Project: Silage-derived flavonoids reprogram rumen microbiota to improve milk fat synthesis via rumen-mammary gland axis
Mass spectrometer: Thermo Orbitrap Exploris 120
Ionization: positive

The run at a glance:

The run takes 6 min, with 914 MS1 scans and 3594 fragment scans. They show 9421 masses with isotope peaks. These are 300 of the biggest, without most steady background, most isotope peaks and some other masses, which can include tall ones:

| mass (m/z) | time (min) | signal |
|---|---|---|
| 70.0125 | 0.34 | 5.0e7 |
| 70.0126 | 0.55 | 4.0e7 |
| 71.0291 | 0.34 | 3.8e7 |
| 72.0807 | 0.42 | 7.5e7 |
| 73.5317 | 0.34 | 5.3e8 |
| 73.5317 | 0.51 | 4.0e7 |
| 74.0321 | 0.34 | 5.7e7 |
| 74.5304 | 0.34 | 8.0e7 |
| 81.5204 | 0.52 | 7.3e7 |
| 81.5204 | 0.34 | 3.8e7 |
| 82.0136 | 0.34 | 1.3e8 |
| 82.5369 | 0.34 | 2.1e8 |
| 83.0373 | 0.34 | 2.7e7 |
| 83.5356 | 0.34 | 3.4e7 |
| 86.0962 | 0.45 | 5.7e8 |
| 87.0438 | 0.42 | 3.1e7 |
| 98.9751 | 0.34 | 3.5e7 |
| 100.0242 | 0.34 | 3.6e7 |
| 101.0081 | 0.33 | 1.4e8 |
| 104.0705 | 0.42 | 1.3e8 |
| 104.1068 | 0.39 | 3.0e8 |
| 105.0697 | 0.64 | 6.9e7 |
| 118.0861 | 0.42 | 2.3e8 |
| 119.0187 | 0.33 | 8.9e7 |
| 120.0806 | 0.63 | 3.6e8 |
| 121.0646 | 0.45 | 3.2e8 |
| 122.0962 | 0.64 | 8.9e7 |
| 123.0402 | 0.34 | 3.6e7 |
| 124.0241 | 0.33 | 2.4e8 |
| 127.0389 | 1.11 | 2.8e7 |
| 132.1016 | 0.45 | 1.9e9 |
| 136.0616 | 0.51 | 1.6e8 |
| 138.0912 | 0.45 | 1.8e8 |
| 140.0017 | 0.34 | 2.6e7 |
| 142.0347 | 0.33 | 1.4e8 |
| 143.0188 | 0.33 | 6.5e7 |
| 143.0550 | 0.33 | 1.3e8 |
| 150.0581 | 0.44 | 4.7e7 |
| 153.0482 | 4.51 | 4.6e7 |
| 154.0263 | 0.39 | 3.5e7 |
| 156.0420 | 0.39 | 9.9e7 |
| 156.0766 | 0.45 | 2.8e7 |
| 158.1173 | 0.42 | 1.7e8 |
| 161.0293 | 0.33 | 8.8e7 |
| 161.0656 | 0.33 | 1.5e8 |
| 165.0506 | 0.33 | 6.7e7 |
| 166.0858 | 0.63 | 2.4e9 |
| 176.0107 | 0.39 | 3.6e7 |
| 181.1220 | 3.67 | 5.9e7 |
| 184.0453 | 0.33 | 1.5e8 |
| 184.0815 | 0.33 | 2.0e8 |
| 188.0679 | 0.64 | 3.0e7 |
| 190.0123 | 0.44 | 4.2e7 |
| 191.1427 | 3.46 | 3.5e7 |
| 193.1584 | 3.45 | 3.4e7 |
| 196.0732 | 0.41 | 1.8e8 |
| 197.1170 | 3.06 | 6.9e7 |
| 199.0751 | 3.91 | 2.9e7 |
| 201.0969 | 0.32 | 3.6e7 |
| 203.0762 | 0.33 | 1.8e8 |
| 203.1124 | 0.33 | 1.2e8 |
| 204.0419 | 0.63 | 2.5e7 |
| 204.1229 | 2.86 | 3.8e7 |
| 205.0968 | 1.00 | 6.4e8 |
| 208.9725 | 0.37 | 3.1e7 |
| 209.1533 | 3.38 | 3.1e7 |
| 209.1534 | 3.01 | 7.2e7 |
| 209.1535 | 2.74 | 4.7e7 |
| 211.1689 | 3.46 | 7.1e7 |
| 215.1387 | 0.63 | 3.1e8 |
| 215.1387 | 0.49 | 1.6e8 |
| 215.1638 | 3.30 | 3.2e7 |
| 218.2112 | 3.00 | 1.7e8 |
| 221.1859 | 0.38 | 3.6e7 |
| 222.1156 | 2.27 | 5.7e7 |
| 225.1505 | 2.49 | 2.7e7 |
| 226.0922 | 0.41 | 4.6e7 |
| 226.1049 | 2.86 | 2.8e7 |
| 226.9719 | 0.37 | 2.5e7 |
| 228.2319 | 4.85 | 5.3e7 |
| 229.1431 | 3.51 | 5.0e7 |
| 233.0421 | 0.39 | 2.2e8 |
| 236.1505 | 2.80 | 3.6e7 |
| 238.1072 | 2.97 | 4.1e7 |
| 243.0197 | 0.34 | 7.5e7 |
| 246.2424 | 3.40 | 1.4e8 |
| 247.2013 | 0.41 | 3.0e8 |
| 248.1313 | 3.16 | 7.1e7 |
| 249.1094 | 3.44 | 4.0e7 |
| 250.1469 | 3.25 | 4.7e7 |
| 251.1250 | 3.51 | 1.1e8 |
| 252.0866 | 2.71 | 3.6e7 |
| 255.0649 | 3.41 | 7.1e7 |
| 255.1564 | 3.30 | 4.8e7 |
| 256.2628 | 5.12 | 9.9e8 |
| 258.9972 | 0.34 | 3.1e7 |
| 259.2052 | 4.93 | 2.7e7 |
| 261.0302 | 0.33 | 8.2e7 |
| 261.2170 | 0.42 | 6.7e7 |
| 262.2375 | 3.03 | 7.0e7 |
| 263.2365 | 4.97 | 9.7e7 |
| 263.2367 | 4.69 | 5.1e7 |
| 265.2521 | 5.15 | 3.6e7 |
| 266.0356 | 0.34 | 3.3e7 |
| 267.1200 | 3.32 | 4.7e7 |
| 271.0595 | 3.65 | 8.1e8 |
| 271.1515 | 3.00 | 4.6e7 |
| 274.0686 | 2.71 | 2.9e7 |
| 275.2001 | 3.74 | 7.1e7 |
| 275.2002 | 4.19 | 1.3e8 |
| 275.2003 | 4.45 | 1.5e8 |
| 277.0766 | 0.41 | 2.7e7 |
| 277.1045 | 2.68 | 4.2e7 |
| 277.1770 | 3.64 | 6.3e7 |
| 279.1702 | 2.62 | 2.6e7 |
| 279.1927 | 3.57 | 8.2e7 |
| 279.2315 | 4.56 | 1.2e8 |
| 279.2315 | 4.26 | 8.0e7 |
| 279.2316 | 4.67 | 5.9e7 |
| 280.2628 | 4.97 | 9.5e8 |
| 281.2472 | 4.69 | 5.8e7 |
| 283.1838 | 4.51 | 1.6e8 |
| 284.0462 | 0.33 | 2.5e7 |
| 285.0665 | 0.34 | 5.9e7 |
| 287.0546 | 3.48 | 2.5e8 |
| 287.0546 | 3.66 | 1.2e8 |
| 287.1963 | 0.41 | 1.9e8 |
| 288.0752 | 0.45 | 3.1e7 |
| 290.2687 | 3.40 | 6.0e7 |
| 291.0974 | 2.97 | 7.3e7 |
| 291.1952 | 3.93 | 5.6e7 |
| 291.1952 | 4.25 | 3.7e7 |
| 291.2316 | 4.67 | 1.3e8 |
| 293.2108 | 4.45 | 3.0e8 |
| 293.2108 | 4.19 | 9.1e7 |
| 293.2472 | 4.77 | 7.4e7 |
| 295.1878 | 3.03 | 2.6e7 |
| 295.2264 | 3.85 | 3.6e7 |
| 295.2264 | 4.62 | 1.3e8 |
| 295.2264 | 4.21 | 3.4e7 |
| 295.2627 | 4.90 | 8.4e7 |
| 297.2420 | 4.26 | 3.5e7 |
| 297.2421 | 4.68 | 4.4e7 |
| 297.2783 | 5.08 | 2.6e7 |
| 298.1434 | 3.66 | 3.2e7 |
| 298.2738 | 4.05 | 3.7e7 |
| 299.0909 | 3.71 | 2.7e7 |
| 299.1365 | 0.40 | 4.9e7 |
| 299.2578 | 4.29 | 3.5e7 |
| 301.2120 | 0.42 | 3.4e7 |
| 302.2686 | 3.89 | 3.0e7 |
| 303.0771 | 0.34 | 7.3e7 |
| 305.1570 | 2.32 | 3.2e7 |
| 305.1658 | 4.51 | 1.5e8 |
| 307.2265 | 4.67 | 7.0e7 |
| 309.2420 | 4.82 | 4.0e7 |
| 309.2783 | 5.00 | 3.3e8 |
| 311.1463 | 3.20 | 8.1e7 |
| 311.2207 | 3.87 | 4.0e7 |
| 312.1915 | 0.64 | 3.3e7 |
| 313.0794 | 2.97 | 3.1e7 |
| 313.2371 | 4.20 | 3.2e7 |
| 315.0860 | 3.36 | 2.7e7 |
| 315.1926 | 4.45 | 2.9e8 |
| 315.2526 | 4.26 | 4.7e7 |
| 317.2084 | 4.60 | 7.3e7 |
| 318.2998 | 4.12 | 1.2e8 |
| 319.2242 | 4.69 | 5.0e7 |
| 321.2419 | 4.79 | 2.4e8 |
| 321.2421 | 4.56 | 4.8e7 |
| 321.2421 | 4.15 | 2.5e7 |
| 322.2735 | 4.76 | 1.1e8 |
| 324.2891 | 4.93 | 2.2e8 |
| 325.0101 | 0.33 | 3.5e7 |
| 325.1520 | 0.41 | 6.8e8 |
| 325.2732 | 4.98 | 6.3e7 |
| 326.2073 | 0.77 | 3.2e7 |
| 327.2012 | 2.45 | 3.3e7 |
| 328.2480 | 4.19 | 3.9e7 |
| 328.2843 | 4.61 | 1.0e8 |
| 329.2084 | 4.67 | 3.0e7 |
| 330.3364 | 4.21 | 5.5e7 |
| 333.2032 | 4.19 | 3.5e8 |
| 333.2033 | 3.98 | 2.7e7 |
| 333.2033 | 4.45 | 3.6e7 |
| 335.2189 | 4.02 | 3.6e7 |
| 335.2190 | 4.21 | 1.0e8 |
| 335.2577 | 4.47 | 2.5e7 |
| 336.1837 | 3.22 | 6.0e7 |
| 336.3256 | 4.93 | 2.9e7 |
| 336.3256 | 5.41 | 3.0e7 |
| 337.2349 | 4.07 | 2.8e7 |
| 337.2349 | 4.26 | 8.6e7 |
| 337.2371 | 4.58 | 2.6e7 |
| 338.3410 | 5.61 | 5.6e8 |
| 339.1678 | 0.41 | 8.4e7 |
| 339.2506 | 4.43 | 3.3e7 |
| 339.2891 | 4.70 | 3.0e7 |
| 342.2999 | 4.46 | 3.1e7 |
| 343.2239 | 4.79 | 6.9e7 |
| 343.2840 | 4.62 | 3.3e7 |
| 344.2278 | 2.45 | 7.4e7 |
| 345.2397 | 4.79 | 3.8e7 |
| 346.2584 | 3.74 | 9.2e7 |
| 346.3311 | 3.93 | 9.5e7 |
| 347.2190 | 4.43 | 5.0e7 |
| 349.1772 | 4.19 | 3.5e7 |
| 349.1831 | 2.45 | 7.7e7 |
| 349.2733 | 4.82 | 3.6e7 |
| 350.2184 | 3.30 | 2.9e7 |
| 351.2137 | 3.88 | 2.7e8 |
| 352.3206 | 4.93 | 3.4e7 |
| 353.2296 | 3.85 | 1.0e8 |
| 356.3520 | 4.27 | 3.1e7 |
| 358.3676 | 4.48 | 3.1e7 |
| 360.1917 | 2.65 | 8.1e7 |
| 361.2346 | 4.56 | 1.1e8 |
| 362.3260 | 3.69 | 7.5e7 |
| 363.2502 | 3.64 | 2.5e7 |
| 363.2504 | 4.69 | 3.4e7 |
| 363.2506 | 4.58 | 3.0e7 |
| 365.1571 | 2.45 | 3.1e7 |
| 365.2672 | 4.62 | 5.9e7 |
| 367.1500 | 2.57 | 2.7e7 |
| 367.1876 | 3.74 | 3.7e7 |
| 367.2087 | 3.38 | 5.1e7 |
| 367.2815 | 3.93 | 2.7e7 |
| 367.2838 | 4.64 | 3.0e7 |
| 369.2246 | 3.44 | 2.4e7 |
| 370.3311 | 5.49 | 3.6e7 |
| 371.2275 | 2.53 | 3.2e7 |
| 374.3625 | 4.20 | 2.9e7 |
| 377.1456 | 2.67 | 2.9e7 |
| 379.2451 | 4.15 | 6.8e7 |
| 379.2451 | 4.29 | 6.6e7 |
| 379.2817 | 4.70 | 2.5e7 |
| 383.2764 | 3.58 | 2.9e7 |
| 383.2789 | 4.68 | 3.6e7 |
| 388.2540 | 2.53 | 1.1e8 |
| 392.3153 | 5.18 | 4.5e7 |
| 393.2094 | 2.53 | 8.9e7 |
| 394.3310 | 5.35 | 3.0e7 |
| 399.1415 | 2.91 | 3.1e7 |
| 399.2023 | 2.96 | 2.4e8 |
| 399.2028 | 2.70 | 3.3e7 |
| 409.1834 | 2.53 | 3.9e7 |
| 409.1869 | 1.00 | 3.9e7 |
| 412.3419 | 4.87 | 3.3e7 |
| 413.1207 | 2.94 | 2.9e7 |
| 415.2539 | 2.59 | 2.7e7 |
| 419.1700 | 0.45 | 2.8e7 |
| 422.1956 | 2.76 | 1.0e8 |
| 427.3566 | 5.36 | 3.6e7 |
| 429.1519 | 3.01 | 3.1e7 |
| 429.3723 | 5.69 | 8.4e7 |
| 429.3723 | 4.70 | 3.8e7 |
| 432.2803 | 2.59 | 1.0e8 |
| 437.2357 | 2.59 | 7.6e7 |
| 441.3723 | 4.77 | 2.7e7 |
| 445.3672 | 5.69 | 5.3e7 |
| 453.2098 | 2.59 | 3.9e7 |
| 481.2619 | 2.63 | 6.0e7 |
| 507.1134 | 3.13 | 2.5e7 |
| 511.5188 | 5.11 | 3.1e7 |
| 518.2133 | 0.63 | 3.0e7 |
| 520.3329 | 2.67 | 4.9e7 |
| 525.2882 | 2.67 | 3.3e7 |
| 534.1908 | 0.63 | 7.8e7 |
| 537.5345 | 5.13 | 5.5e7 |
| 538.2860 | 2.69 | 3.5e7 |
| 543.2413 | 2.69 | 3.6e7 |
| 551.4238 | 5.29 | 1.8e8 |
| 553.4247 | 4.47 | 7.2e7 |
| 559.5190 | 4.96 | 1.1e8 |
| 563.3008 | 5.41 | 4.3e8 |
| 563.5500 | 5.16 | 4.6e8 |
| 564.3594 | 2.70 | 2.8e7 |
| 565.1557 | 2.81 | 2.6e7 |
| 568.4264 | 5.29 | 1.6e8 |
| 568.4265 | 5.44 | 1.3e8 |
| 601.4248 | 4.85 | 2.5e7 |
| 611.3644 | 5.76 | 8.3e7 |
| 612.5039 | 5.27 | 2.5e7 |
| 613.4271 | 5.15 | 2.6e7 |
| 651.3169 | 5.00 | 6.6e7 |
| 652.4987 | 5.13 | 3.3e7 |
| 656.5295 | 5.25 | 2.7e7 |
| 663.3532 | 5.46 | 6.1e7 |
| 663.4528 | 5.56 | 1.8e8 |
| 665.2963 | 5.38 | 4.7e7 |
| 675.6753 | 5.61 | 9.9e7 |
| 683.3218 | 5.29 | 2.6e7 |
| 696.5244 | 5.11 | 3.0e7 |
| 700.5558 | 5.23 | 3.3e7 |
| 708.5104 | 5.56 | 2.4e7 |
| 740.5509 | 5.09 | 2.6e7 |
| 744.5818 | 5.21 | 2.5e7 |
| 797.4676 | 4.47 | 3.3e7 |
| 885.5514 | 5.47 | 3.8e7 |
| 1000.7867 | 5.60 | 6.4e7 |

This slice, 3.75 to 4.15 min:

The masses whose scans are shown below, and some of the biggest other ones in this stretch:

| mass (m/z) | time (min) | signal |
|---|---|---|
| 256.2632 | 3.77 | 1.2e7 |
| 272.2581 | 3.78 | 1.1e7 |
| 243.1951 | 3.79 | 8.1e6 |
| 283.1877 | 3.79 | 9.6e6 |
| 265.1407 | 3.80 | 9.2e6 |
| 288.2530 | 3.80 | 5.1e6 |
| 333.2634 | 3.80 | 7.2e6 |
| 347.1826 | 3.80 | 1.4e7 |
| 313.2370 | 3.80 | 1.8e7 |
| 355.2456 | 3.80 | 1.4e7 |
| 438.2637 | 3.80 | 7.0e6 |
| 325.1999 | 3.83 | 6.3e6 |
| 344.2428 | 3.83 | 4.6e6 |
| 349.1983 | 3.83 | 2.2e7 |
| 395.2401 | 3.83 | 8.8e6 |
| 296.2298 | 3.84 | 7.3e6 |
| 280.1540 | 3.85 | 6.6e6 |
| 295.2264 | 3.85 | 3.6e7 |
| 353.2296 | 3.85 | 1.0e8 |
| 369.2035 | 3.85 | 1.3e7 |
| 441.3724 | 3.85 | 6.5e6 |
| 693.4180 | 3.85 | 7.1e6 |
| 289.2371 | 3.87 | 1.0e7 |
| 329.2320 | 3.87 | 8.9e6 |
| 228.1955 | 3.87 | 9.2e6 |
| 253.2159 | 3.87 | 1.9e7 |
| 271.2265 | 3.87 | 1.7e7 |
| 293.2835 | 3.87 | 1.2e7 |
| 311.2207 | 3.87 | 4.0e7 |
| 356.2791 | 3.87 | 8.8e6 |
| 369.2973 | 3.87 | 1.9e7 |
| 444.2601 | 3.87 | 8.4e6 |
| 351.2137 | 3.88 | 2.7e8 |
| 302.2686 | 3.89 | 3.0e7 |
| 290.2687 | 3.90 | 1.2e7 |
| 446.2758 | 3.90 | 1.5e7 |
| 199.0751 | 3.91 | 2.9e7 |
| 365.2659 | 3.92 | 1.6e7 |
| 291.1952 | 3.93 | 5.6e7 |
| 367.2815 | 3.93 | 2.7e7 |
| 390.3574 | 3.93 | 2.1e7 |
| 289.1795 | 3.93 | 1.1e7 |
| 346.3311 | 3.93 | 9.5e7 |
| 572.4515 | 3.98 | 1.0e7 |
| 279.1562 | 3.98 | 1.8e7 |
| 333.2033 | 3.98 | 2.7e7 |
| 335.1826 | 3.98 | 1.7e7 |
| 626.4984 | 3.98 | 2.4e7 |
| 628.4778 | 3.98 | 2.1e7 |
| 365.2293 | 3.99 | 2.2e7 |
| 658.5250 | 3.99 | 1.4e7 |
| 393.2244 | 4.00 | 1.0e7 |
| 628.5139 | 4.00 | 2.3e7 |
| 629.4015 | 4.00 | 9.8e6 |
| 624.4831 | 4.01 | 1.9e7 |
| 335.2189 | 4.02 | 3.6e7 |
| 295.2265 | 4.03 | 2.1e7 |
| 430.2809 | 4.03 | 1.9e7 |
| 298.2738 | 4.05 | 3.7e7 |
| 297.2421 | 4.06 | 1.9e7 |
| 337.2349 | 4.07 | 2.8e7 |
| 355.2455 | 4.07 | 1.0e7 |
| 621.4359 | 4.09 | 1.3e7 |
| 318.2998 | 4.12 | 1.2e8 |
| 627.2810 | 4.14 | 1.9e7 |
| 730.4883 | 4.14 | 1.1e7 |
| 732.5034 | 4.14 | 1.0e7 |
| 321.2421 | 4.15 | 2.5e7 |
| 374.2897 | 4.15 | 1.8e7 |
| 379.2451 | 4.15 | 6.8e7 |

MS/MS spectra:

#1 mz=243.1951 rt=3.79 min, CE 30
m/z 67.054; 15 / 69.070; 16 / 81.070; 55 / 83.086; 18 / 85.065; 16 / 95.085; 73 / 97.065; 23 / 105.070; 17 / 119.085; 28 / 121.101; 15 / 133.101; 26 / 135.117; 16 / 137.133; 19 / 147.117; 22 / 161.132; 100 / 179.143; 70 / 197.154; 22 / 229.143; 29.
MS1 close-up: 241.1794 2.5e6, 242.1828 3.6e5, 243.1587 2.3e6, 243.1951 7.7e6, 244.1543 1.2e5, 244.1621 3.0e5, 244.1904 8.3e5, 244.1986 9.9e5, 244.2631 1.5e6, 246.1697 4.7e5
Tentatively the lipid FA 12:1;O ethyl ester (C14H26O3, [M+H]+).
Peaks: 67.054 C5H7+; 69.070 C5H9+; 81.070 C6H9+; 83.086 C6H11+; 85.065 C5H9O+; 95.085 C7H11+; 97.065 C6H9O+; 105.070 C8H9+; 119.085 C9H11+; 121.101 C9H13+; 133.101 C10H13+; 137.133 C10H17+; 147.117 C11H15+; 161.132 C12H17+; 179.143 C12H19O+; 197.154 C12H21O2+ (C2H6O lost)

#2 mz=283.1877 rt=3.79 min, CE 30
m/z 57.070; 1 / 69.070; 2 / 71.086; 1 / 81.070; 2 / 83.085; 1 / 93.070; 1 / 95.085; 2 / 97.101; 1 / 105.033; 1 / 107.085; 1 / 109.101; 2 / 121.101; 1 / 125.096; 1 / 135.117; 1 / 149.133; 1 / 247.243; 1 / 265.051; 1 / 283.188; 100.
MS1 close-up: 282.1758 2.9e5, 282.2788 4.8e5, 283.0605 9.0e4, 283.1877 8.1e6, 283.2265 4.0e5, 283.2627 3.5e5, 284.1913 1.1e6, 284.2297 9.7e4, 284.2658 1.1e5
Tentative formulas, best first: C14H28NaO4+, score 0.09. By mass alone: 97.101 C7H13+, 83.085 C6H11+, 81.070 C6H9+, 71.086 C5H11+, 69.070 C5H9+, 57.070 C4H9+.

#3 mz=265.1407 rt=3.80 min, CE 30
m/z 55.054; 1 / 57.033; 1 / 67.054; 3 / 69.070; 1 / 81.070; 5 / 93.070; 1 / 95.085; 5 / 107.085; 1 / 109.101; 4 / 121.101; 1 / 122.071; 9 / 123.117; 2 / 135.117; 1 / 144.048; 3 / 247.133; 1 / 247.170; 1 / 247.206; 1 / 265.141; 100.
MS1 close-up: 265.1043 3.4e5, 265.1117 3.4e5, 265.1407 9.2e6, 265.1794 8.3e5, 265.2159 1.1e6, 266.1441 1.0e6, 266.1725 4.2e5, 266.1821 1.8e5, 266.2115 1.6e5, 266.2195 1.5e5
Ion C13H22NaO4+, likely [M+Na]+ of C13H22O4; structure open.
Peaks: 55.054 C4H7+; 57.033 C3H5O+; 67.054 C5H7+; 69.070 C5H9+; 81.070 C6H9+; 93.070 C7H9+; 95.085 C7H11+; 107.085 C8H11+; 109.101 C8H13+; 121.101 C9H13+; 123.117 C9H15+; 135.117 C10H15+; 265.141 C13H22NaO4+ precursor

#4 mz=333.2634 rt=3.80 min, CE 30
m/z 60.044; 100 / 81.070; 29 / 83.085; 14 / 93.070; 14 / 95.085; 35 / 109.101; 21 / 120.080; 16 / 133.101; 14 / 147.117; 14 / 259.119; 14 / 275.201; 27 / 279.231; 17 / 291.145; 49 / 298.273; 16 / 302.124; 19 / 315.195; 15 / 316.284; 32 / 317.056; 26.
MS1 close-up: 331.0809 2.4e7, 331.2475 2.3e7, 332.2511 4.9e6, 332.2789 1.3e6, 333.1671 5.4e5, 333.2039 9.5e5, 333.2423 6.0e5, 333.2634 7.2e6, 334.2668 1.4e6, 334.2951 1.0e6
By mass alone: 133.101 C10H13+, 120.080 C8H10N+, 109.101 C8H13+, 95.085 C7H11+, 93.070 C7H9+, 83.085 C6H11+, 81.070 C6H9+, 60.044 C2H6NO+. Possible markers: 120.080 (phenylalanine immonium).

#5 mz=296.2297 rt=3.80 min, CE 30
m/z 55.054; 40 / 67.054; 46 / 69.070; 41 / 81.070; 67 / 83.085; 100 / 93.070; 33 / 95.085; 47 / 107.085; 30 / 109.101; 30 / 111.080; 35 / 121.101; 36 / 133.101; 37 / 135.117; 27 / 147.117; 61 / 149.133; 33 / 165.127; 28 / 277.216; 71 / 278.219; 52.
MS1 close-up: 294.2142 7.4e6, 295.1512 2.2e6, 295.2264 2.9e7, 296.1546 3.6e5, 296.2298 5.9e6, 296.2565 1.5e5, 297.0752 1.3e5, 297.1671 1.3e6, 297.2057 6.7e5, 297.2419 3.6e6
Ion formula C18H31O3+; adduct and structure open. The selected precursor is its M+1 isotope peak.

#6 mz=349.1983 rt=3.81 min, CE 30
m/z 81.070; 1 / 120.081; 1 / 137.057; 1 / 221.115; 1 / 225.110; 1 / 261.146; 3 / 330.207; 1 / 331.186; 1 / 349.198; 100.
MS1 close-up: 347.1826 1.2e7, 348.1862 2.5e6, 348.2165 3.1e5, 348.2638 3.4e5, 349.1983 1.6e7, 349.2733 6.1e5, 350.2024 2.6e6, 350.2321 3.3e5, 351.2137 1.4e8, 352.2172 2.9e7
Tentative formulas, best first: C18H30NaO5+, score 0.34. By mass alone: 120.081 C8H10N+, 81.070 C6H9+. Possible markers: 120.081 (phenylalanine immonium).

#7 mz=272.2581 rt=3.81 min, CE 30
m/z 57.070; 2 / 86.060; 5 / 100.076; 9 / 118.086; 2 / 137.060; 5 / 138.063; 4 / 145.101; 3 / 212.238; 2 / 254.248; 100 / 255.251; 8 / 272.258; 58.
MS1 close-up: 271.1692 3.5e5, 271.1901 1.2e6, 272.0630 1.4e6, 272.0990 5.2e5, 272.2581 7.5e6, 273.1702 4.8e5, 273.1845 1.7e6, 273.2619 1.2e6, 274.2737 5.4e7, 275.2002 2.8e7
Ion C16H34NO2+, likely [M+H]+ of C16H33NO2; structure open.
Peaks: 86.060 C4H8NO+; 100.076 C5H10NO+; 254.248 C16H32NO+ (H2O lost); 272.258 C16H34NO2+ precursor
Ranked candidates for C16H33NO2 [M+H]+: 0.11 CCCCCCCCCCCCN1CCOC(O)C1 (in silico); 0.89 something else

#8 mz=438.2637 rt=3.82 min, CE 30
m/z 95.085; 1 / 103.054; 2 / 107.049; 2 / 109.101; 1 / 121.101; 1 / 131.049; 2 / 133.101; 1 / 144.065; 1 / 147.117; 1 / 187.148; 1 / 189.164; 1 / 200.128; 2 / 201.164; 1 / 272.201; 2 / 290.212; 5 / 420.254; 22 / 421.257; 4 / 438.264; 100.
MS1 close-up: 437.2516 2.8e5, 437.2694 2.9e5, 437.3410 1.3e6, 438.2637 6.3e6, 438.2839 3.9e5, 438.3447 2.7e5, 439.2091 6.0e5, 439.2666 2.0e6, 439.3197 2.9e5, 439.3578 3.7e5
Tentative composition C27H36NO4+.
Peaks: 95.085 C7H11+; 103.054 C8H7+; 107.049 C7H7O+; 131.049 C9H7O+; 133.101 C10H13+; 144.065 C6H10NO3+; 189.164 C14H21+; 200.128 C10H18NO3+; 272.201 C18H26NO+; 290.212 C18H28NO2+; 420.254 C27H34NO3+ (H2O lost); 438.264 C27H36NO4+ precursor

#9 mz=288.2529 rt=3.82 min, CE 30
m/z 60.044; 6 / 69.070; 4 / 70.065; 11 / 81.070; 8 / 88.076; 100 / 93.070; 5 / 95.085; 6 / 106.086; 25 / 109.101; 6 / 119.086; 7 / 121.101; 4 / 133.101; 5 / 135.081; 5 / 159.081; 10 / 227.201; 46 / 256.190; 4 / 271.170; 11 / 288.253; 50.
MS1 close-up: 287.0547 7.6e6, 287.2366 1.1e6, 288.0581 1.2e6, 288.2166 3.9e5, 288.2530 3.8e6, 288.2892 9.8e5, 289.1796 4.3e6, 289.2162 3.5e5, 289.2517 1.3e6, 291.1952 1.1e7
C16H33NO3, [M+H]+: Lauryl diethanolamide or an isomer (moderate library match). CCCCCCCCCCCC(=O)N(CCO)CCO The spectrum does not place double bonds or branches.
Peaks: 70.065 C4H8N+; 81.070 C6H9+; 88.076 C4H10NO+; 95.085 C7H11+; 106.086 C4H12NO2+; 109.101 C8H13+; 227.201 C14H27O2+ (C2H7NO lost); 288.253 C16H34NO3+ precursor

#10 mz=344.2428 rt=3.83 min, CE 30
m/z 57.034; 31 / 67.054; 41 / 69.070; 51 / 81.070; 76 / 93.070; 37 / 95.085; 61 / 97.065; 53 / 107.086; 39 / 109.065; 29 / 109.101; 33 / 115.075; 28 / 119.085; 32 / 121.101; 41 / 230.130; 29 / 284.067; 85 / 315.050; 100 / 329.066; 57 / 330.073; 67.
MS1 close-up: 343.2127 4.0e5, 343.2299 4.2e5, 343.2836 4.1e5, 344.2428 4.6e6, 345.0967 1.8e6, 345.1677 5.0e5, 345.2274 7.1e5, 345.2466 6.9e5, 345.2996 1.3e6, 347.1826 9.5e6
Tentative composition C18H34NO5+. Another ion of the same compound would help confirm this.
Peaks: 57.034 C3H5O+; 67.054 C5H7+; 69.070 C5H9+; 81.070 C6H9+; 93.070 C7H9+; 95.085 C7H11+; 97.065 C6H9O+; 107.086 C8H11+; 109.065 C7H9O+; 109.101 C8H13+; 115.075 C6H11O2+; 119.085 C9H11+; 121.101 C9H13+; 230.130 C15H18O2+•

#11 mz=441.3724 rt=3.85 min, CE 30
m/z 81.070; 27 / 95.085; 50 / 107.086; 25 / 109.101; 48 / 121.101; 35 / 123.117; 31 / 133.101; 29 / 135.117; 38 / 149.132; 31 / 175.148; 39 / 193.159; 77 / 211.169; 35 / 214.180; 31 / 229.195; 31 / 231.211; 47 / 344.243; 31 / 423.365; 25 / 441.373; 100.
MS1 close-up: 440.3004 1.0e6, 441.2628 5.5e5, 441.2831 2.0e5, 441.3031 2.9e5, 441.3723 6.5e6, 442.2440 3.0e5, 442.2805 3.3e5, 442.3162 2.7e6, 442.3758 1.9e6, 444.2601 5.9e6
Ion C30H49O2+, likely [M+H]+ of C30H48O2; structure open. Likely class: Prenol lipids.
Peaks: 81.070 C6H9+; 95.085 C7H11+; 107.086 C8H11+; 109.101 C8H13+; 121.101 C9H13+; 123.117 C9H15+; 133.101 C10H13+; 135.117 C10H15+; 149.132 C11H17+; 175.148 C13H19+; 193.159 C13H21O+; 211.169 C13H23O2+; 229.195 C17H25+; 231.211 C17H27+; 441.373 C30H49O2+ precursor
Ranked candidates for C30H48O2 [M+H]+: 0.08 allobetulone, CC1(C)CCC23CCC4(C)C(CCC5C6(C)CCC(=O)C(C)(C)C6CCC54C)C2C1OC3; 0.06 Canophyllal, CC1C(=O)CCC2C1(C)CCC1C2(C)CCC2(C)C3CC(C)(C)CCC3(C=O)CCC12C; 0.86 something else

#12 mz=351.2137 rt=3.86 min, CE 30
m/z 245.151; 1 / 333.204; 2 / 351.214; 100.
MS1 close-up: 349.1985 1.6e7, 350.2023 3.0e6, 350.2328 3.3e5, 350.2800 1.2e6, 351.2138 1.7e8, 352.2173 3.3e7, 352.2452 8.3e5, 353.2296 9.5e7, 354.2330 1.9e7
Ion formula C18H32NaO5+; adduct and structure open. A better scan would help confirm this.
Peaks: 245.151 C14H22NaO2+; 333.204 C18H30NaO4+ (H2O lost); 351.214 C18H32NaO5+ precursor

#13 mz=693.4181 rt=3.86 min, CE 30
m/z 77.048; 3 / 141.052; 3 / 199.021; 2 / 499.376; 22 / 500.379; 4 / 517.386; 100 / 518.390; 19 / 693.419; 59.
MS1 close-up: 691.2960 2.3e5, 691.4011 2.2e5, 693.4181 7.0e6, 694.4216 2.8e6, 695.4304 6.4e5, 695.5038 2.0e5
Ion C36H62NaO11+, likely [M+Na]+ of C36H62O11; structure open.
Peaks: 499.376 C30H52NaO4+; 517.386 C30H54NaO5+; 693.419 C36H62NaO11+ precursor

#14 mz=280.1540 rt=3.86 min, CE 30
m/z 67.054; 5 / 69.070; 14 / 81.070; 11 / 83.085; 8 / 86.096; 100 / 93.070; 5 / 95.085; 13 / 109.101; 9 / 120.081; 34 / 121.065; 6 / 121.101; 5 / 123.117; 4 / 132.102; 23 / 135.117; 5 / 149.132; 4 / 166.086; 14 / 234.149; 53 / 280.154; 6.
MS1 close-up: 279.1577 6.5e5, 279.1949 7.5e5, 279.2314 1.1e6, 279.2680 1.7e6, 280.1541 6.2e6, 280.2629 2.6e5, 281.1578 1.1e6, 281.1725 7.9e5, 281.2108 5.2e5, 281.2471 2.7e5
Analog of Phe-C6:0 (CCCCCC(=O)NC(Cc1ccccc1)C(=O)O); mass difference +15.9949, +O. (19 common, 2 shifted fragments) Formula C15H21NO4, [M+H]+. The link is tentative.
Peaks: 69.070 C5H9+; 81.070 C6H9+; 83.085 C6H11+; 86.096 C5H12N+; 93.070 C7H9+; 95.085 C7H11+; 109.101 C8H13+; 120.081 C8H10N+; 121.065 C8H9O+; 121.101 C9H13+; 123.117 C9H15+; 132.102 C6H14NO2+; 135.117 C10H15+; 149.132 C11H17+; 166.086 C9H12NO2+; 234.149 C14H20NO2+ (CH2O2 lost); 280.154 C15H22NO4+ precursor

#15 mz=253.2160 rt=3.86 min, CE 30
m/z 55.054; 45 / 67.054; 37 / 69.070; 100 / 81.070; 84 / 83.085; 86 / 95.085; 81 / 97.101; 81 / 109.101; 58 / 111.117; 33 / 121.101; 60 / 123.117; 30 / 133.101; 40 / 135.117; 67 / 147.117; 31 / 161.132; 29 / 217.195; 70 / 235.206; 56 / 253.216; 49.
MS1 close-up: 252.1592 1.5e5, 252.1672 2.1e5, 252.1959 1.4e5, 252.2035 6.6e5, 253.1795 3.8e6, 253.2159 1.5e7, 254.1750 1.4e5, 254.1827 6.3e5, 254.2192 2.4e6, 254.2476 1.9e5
Ion formula C16H29O2+; adduct and structure open. Likely class: Fatty Acyls.
Peaks: 55.054 C4H7+; 67.054 C5H7+; 69.070 C5H9+; 81.070 C6H9+; 83.085 C6H11+; 95.085 C7H11+; 97.101 C7H13+; 109.101 C8H13+; 111.117 C8H15+; 121.101 C9H13+; 123.117 C9H15+; 133.101 C10H13+; 135.117 C10H15+; 217.195 C16H25+ (2 H2O lost); 235.206 C16H27O+ (H2O lost); 253.216 C16H29O2+ precursor

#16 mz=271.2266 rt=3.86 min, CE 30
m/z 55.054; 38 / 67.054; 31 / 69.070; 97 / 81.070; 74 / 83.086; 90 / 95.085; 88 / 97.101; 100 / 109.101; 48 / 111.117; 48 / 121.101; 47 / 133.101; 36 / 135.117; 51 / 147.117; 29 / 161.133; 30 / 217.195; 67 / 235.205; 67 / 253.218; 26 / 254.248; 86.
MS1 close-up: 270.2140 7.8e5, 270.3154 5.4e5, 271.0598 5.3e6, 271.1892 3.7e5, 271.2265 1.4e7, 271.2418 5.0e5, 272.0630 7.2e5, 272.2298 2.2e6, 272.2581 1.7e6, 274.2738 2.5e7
Ion formula C16H31O3+; adduct and structure open. Likely class: Fatty Acyls.
Peaks: 55.054 C4H7+; 67.054 C5H7+; 69.070 C5H9+; 81.070 C6H9+; 83.086 C6H11+; 95.085 C7H11+; 97.101 C7H13+; 109.101 C8H13+; 111.117 C8H15+; 121.101 C9H13+; 133.101 C10H13+; 135.117 C10H15+; 147.117 C11H15+; 217.195 C16H25+ (3 H2O lost); 235.205 C16H27O+ (2 H2O lost)

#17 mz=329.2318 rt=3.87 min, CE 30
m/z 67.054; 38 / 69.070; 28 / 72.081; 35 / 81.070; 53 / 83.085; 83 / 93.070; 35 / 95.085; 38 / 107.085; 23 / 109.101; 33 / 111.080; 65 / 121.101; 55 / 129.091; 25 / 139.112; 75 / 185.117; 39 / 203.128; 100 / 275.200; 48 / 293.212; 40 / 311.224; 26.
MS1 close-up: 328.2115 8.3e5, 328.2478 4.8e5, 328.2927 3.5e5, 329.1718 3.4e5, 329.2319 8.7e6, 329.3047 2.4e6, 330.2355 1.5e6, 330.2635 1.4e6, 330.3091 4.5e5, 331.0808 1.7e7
Ion formula C18H33O5+; adduct and structure open.
Peaks: 67.054 C5H7+; 69.070 C5H9+; 81.070 C6H9+; 83.085 C6H11+; 93.070 C7H9+; 95.085 C7H11+; 107.085 C8H11+; 109.101 C8H13+; 111.080 C7H11O+; 121.101 C9H13+; 129.091 C7H13O2+; 139.112 C9H15O+; 185.117 C10H17O3+; 203.128 C10H19O4+; 275.200 C18H27O2+ (3 H2O lost); 293.212 C18H29O3+ (2 H2O lost)

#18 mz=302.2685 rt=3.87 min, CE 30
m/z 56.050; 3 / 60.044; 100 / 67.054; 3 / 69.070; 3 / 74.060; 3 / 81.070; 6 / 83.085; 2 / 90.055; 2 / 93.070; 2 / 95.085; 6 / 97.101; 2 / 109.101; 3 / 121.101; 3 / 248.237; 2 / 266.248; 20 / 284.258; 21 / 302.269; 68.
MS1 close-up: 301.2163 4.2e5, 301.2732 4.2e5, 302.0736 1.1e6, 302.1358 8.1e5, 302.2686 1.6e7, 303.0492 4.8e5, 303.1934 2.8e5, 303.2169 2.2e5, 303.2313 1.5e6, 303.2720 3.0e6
Ion C17H36NO3+, likely [M+H]+ of C17H35NO3; structure open.
Peaks: 60.044 C2H6NO+; 81.070 C6H9+; 95.085 C7H11+; 266.248 C17H32NO+ (2 H2O lost); 284.258 C17H34NO2+ (H2O lost); 302.269 C17H36NO3+ precursor

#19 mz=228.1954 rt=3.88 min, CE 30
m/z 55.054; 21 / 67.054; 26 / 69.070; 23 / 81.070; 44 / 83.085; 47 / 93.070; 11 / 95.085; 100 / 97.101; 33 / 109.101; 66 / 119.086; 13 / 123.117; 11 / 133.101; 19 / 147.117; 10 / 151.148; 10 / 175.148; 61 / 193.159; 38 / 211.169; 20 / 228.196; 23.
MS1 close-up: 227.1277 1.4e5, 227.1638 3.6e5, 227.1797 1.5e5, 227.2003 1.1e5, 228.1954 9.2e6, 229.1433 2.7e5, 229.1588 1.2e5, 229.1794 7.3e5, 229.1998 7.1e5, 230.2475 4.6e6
Ion formula C13H26NO2+; adduct and structure open. Likely class: Fatty Acyls.
Peaks: 55.054 C4H7+; 67.054 C5H7+; 69.070 C5H9+; 81.070 C6H9+; 83.085 C6H11+; 93.070 C7H9+; 95.085 C7H11+; 97.101 C7H13+; 109.101 C8H13+; 119.086 C9H11+; 123.117 C9H15+; 133.101 C10H13+; 147.117 C11H15+; 151.148 C11H19+ (C2H7NO2 lost); 175.148 C13H19+ (2 H2O + NH3 lost); 193.159 C13H21O+ (H2O + NH3 lost); 211.169 C13H23O2+ (NH3 lost); 228.196 C13H26NO2+ precursor

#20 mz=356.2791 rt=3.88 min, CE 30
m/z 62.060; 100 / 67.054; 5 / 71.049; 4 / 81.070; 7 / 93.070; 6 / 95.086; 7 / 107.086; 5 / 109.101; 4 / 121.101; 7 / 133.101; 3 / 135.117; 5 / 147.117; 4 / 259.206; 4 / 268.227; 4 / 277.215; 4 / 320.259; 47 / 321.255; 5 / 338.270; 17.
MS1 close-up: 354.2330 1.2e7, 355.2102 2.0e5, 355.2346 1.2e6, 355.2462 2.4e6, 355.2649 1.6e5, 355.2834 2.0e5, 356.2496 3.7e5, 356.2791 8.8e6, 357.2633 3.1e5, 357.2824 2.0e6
Tentatively the lipid NAE 18:2;O2 (C20H37NO4, [M+H]+).
Peaks: 62.060 C2H8NO+; 67.054 C5H7+; 81.070 C6H9+; 93.070 C7H9+; 95.086 C7H11+; 107.086 C8H11+; 109.101 C8H13+; 121.101 C9H13+; 135.117 C10H15+; 259.206 C18H27O+; 268.227 C16H30NO2+ (C4H8O2 lost); 320.259 C20H34NO2+ (2 H2O lost); 338.270 C20H36NO3+ (H2O lost)

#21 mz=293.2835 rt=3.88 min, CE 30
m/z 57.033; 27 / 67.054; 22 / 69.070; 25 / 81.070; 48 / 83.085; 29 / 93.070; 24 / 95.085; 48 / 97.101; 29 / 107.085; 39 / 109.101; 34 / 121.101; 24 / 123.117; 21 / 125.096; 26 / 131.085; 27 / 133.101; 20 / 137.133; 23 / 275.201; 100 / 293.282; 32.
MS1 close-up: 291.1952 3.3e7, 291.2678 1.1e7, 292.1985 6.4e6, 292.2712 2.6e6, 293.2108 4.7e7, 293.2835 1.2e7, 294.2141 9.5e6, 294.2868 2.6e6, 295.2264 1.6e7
Tentative composition C20H37O+. The spectrum may be mixed.
Peaks: 57.033 C3H5O+; 67.054 C5H7+; 69.070 C5H9+; 81.070 C6H9+; 83.085 C6H11+; 93.070 C7H9+; 95.085 C7H11+; 97.101 C7H13+; 107.085 C8H11+; 109.101 C8H13+; 121.101 C9H13+; 123.117 C9H15+; 125.096 C8H13O+; 133.101 C10H13+; 137.133 C10H17+; 293.282 C20H37O+ precursor

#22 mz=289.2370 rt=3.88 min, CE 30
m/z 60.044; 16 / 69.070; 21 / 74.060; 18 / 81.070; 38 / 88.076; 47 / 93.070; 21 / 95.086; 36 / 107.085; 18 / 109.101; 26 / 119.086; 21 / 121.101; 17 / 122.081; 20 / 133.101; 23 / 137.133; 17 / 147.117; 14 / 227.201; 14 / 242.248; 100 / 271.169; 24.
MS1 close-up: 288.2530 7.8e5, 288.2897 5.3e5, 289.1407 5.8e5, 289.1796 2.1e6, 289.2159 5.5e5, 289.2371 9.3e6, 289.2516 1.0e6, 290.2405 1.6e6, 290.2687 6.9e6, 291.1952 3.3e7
Ion formula C16H33O4+; adduct and structure open. Another ion of the same compound would help confirm this.
Peaks: 69.070 C5H9+; 81.070 C6H9+; 93.070 C7H9+; 95.086 C7H11+; 107.085 C8H11+; 109.101 C8H13+; 119.086 C9H11+; 121.101 C9H13+; 133.101 C10H13+; 137.133 C10H17+; 147.117 C11H15+; 227.201 C14H27O2+ (C2H6O2 lost)

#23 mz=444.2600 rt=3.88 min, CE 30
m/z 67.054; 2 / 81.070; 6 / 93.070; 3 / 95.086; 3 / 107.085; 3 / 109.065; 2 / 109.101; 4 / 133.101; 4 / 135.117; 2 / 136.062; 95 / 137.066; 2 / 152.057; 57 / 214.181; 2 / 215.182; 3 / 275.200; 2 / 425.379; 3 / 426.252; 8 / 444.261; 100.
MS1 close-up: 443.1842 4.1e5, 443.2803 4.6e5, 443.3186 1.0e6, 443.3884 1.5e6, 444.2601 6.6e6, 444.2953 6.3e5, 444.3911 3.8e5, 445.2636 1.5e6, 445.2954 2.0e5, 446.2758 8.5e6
Tentative formulas, best first: C23H34N5O4+, score 0.74. If right, neutral C23H33N5O4, [M+H]+. Under C23H34N5O4+: assigned ions: 152.057 C5H6N5O+, 136.062 C5H6N5+, 133.101 C10H13+, 109.101 C8H13+, 81.070 C6H9+.

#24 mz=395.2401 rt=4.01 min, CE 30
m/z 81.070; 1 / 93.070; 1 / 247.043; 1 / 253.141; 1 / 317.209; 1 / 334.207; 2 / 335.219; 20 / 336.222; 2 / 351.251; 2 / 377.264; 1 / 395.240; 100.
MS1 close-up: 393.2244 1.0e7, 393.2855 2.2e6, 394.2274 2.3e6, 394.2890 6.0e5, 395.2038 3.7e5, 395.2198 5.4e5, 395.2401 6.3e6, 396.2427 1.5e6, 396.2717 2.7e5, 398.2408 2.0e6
Ion C20H36NaO6+, likely [M+Na]+ of C20H36O6; structure open. Likely class: Fatty Acyls.
Peaks: 253.141 C12H22NaO4+; 317.209 C18H30NaO3+ (C2H6O3 lost); 335.219 C18H32NaO4+ (C2H4O2 lost); 351.251 C19H36NaO4+ (CO2 lost); 395.240 C20H36NaO6+ precursor

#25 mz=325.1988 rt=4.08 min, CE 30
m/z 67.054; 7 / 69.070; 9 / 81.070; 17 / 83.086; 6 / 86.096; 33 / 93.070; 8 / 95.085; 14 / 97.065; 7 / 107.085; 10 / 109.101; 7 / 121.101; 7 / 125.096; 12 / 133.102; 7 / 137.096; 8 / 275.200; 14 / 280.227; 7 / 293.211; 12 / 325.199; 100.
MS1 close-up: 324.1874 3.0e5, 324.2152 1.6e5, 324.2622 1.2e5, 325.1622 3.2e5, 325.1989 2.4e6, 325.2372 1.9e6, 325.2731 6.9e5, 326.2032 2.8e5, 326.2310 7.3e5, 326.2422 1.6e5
By mass alone: 133.102 C10H13+, 125.096 C8H13O+, 121.101 C9H13+, 109.101 C8H13+, 107.085 C8H11+, 97.065 C6H9O+, 95.085 C7H11+, 93.070 C7H9+, 86.096 C5H12N+, 83.086 C6H11+, 81.070 C6H9+, 69.070 C5H9+, 67.054 C5H7+. Possible markers: 86.096 (leucine or isoleucine immonium). The spectrum may be mixed.

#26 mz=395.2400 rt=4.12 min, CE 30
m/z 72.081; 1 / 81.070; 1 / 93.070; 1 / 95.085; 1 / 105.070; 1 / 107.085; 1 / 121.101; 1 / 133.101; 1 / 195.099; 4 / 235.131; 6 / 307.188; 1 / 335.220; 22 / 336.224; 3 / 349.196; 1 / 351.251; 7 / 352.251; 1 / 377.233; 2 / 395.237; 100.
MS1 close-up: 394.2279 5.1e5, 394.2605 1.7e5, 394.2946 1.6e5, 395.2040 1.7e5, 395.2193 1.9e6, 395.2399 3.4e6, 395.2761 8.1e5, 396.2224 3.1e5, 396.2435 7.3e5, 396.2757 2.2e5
Tentative formulas, best first: C20H36NaO6+, score 0.15. Neutral losses: CO2 to 351.251, C2H4O2 to 335.220. By mass alone: 95.085 C7H11+.

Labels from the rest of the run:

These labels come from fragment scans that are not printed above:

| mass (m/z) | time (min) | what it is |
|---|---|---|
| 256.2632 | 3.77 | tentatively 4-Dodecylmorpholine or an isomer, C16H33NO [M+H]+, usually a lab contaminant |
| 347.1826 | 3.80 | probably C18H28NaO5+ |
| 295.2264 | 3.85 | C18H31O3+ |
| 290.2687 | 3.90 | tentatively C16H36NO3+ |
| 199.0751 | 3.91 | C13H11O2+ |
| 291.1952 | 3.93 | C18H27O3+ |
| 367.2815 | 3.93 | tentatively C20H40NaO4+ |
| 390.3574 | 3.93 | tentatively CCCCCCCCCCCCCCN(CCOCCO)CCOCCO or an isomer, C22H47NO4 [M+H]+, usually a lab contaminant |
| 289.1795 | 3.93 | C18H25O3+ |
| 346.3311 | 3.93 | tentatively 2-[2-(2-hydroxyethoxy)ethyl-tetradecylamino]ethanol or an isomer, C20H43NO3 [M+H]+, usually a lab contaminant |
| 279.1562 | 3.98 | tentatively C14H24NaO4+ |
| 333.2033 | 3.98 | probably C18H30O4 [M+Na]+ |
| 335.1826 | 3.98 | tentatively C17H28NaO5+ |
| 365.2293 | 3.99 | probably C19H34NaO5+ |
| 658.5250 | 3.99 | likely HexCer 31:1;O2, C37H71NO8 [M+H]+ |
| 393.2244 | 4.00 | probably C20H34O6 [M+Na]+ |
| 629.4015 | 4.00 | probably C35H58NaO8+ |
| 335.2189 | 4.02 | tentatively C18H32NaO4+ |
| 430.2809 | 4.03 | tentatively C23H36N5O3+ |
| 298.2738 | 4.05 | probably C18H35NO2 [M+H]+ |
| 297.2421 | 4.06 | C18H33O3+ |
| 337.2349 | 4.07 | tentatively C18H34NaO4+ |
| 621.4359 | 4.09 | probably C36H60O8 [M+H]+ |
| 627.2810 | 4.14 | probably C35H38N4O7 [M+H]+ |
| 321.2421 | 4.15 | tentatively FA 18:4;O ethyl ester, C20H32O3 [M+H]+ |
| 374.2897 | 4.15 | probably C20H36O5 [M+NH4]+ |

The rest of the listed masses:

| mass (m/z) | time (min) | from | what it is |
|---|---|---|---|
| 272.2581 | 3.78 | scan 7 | probably C16H33NO2 [M+H]+ |
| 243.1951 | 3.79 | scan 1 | tentatively FA 12:1;O ethyl ester, C14H26O3 [M+H]+ |
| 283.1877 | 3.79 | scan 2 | unlabelled |
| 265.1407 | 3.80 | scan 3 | probably C13H22O4 [M+Na]+ |
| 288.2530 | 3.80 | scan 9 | tentatively Lauryl diethanolamide or an isomer, C16H33NO3 [M+H]+, usually a lab contaminant |
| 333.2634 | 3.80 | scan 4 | unlabelled |
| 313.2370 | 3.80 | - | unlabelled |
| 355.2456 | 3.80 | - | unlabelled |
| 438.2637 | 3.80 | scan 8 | tentatively C27H36NO4+ |
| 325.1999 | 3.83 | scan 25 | unlabelled |
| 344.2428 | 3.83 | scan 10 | tentatively C18H34NO5+ |
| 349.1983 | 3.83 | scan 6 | unlabelled |
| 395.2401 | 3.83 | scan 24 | probably C20H36O6 [M+Na]+ |
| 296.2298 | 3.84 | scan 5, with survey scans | probably an isotope peak of 295.2264 |
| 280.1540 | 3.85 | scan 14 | probably C15H21NO4 [M+H]+ |
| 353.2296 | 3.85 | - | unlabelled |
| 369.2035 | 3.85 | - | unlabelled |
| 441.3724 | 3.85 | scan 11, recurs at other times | probably C30H48O2 [M+H]+ (perhaps background, or a peak's tail) |
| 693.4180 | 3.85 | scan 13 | probably C36H62O11 [M+Na]+ |
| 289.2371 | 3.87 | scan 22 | probably C16H33O4+ |
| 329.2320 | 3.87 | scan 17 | C18H33O5+, which with 351.2137 and 311.2207 fits [M+H]+ of C18H32O5 |
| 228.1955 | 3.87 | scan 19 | C13H26NO2+ |
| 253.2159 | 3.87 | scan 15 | C16H29O2+ |
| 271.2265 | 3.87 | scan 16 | C16H31O3+ |
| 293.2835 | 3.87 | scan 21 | tentatively C20H37O+ (the spectrum may be mixed) |
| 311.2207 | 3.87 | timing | probably [M+H-H2O]+ of the molecule that gives 329.2320 (C18H32O5) |
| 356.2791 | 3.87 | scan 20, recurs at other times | tentatively NAE 18:2;O2, C20H37NO4 [M+H]+ (perhaps background, or a peak's tail) |
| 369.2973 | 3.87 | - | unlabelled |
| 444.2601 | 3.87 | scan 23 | unlabelled |
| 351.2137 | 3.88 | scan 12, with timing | probably [M+Na]+ of the molecule that gives 329.2320 (C18H32O5) |
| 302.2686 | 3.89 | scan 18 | probably C17H35NO3 [M+H]+ |
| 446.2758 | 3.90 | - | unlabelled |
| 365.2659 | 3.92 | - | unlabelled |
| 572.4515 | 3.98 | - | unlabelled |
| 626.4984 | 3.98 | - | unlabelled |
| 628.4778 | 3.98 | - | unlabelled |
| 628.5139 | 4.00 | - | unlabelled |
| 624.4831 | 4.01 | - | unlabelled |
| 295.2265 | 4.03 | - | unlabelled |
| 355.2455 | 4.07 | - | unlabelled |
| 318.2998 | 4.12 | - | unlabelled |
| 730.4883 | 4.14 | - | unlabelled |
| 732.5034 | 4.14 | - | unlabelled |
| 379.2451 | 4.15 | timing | probably [M+Na]+ of the molecule that gives 374.2897 (C20H36O5) |

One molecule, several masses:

- At 3.87 min, 3 masses probably come from one molecule, C18H32O5: 329.2320 [M+H]+, 351.2137 [M+Na]+ and 311.2207 [M+H-H2O]+.
- At 4.15 min, 2 masses probably come from one molecule, C20H36O5: 374.2897 [M+NH4]+ and 379.2451 [M+Na]+.